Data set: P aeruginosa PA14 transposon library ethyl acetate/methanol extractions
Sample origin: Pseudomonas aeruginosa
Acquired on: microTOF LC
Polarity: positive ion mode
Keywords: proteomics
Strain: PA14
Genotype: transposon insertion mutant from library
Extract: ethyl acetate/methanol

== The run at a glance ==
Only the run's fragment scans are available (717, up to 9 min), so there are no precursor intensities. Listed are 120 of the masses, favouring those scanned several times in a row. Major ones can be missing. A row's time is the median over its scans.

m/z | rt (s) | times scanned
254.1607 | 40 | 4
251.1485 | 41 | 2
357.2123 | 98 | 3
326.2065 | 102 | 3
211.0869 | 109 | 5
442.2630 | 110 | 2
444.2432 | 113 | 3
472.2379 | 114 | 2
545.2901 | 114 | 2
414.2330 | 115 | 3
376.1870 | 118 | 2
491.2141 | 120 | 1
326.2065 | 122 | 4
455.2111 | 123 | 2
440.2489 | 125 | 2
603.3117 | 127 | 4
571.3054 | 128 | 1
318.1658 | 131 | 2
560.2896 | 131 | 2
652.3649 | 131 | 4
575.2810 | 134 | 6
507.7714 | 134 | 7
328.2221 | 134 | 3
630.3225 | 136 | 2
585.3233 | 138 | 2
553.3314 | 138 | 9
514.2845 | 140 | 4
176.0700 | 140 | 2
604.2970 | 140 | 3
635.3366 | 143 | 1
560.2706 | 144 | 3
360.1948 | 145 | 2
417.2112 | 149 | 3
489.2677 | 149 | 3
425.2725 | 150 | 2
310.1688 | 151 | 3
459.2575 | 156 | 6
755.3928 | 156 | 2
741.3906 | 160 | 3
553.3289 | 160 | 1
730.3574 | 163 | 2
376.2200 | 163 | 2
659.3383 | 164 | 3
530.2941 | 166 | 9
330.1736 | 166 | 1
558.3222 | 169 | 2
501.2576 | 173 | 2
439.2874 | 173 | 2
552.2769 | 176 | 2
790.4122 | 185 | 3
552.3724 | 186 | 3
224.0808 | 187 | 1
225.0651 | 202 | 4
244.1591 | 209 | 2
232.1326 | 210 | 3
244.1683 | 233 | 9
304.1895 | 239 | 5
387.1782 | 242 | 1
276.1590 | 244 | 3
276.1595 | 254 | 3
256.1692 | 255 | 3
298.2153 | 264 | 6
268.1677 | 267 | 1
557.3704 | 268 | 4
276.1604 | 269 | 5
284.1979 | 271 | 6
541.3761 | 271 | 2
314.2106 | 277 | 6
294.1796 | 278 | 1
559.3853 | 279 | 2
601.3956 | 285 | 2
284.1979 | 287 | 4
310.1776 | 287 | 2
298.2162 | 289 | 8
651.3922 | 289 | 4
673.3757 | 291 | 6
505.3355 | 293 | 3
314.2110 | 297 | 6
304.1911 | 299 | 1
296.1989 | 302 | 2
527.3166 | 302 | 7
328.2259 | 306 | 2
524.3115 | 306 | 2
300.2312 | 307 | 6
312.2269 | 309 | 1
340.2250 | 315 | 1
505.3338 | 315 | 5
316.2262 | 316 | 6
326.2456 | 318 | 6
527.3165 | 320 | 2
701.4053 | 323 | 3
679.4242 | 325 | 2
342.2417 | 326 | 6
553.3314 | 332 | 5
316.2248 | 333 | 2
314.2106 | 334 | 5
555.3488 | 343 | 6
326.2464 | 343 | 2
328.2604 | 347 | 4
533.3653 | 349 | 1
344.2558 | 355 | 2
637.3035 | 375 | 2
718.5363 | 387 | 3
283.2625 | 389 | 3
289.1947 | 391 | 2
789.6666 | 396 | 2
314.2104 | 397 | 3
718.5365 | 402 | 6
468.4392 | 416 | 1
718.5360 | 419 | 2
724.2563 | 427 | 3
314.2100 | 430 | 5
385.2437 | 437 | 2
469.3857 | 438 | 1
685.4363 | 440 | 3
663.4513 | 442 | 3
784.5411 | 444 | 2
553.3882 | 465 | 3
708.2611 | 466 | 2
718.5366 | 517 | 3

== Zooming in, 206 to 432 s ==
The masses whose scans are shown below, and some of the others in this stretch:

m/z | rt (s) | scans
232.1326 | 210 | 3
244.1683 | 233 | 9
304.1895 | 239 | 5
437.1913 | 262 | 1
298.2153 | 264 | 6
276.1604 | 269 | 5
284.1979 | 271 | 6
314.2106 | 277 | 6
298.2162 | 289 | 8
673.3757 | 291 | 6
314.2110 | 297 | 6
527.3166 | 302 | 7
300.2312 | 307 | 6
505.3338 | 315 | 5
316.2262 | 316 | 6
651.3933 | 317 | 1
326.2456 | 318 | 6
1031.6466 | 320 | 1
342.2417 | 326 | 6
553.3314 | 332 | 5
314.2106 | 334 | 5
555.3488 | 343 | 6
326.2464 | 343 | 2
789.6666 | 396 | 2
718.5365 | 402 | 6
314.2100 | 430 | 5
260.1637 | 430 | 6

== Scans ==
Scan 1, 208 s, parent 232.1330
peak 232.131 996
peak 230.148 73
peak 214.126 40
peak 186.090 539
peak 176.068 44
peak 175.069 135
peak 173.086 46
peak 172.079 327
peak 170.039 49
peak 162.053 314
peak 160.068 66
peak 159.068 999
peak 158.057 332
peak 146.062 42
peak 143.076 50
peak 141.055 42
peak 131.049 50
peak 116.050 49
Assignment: Likely formula C14H17NO2 ([M+H]+, ion C14H18NO2+). Likely class: Quinolines and derivatives. A better scan would help confirm this.
Assigned peaks: 116.050 = C8H6N+ (C6H12O2 lost); 131.049 = C9H7O+ (C5H11NO lost); 146.062 = C9H8NO+ (C5H10O lost); 162.053 = C9H8NO2+ (C5H10 lost); 186.090 = C12H12NO+ (C2H6O lost); 232.131 = C14H18NO2+ (precursor)
Possible structures for C14H17NO2 [M+H]+ (probability): 1-hydroxy-2-pentylquinolin-4-one, CCCCCc1cc(=O)c2ccccc2n1O: 0.46; none of these: 0.54

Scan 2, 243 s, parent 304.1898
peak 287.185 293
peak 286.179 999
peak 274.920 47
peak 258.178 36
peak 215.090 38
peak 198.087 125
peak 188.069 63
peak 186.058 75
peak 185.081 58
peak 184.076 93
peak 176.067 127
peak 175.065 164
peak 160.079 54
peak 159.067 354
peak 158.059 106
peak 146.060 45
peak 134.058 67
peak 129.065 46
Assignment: Tentative composition C18H26NO3+.
Assigned peaks: 134.058 = C8H8NO+ (C10H18O2 lost); 146.060 = C9H8NO+ (C9H18O2 lost); 158.059 = C10H8NO+ (C8H18O2 lost); 188.069 = C11H10NO2+ (C7H16O lost); 286.179 = C18H24NO2+ (H2O lost)

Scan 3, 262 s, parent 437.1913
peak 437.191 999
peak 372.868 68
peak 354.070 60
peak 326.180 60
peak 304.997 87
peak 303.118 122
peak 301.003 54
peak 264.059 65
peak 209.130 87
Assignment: Tentative composition C24H30NaO6+. Another ion of the same compound would help confirm this.

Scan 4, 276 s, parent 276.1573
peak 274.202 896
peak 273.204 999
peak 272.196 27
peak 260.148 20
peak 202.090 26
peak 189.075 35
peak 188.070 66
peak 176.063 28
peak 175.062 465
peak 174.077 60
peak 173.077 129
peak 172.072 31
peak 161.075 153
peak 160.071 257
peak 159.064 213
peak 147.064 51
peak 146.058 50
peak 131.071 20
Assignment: Tentative composition C16H22NO3+. Much of the strong signal is not assigned to this ion.

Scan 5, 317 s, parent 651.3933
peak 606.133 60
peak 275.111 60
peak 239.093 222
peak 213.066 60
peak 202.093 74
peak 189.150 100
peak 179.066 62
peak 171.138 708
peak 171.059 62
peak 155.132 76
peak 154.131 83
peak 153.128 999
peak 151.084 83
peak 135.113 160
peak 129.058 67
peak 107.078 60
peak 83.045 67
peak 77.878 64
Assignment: Likely formula C32H58O13 ([M+H]+, ion C32H59O13+). A better scan would help confirm this.
Assigned peaks: 153.128 = C10H17O+; 171.138 = C10H19O2+; 189.150 = C10H21O3+; 239.093 = C12H15O5+; 275.111 = C12H19O7+

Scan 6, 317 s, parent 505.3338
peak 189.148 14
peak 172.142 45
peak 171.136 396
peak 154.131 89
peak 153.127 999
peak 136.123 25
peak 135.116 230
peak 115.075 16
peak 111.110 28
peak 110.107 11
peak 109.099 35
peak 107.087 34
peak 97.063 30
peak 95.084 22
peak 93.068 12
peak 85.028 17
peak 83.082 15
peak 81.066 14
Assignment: Likely Rha-C10-C10, CCCCCCCC(CC(=O)O)OC(=O)CC(CCCCCCC)OC1OC(C)C(O)C(O)C1O or a close isomer (C26H48O9, [M+H]+). Likely class: Fatty Acyls.
Assigned peaks: 135.116 = C10H15+; 153.127 = C10H17O+; 171.136 = C10H19O2+

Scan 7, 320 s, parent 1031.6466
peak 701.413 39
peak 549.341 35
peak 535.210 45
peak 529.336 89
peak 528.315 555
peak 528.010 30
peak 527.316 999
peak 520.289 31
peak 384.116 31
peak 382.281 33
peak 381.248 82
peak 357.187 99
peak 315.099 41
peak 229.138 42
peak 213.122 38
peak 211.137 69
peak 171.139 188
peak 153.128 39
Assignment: Elutes with scan 6, and together they fit one molecule, C26H48O9, as [M+H]+ there and [2M+Na]+ here. The ion is then C52H96NaO18+.

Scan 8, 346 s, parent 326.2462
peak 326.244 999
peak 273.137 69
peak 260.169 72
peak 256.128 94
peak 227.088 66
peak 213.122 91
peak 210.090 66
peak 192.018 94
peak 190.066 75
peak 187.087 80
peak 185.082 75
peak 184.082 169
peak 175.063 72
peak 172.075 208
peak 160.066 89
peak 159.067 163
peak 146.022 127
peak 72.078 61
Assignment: Tentative composition C22H32NO+. A better scan would help confirm this.

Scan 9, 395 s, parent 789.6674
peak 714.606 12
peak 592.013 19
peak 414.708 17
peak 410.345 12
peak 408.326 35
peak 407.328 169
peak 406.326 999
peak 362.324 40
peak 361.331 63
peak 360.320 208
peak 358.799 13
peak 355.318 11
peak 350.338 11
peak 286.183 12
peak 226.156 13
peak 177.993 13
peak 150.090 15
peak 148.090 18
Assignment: Tentative composition C46H90N2NaO6+.
Assigned peaks: 360.320 = C22H43NNaO+; 361.331 = C21H45O4+; 406.326 = C23H45NNaO3+

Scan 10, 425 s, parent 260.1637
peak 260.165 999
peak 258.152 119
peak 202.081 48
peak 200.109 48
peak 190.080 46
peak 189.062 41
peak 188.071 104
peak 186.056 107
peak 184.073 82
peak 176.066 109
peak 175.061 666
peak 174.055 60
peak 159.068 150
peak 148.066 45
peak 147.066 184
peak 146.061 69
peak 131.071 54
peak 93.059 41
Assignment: [M+H]+ of C16H21NO2; best candidate, uncertain: 2-heptyl-3-hydroxy-4(1H)-Quinolone, CCCCCCCc1nc2ccccc2c(O)c1O.

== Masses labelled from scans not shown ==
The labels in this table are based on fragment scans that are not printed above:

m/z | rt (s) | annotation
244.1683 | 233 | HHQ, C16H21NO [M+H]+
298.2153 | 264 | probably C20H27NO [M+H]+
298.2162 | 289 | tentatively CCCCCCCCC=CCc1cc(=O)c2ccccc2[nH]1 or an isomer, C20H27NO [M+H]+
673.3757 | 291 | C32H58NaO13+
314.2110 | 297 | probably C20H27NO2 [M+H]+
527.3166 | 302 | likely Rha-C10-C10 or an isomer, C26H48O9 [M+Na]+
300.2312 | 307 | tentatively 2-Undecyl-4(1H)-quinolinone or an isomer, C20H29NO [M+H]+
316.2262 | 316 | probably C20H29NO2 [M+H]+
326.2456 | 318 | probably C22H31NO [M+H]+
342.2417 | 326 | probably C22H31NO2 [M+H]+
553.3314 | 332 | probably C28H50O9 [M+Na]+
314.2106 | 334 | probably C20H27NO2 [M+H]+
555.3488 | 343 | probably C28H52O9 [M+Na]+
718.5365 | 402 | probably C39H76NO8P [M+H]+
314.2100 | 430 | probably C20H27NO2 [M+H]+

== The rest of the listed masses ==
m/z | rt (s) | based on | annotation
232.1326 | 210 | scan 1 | probably C14H17NO2 [M+H]+
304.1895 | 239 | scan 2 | tentatively C18H26NO3+
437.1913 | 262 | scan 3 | tentatively C24H30NaO6+
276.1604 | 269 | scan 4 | tentatively C16H22NO3+ (the spectrum may be mixed)
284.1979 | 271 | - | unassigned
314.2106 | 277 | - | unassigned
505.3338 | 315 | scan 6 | likely Rha-C10-C10 or an isomer, C26H48O9 [M+H]+
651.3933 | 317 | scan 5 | probably C32H58O13 [M+H]+
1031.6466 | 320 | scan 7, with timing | probably [2M+Na]+ of the molecule that gives 505.3338 (likely Rha-C10-C10 or an isomer)
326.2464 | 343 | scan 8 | tentatively C22H32NO+
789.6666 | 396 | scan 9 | tentatively C46H90N2NaO6+
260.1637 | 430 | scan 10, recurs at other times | tentatively 2-heptyl-3-hydroxy-4(1H)-Quinolone, C16H21NO2 [M+H]+ (perhaps background, or a peak's tail)

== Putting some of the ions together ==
- At 315 s, 2 masses probably come from one molecule, likely Rha-C10-C10 or an isomer (C26H48O9): 505.3338 [M+H]+ and 1031.6466 [2M+Na]+.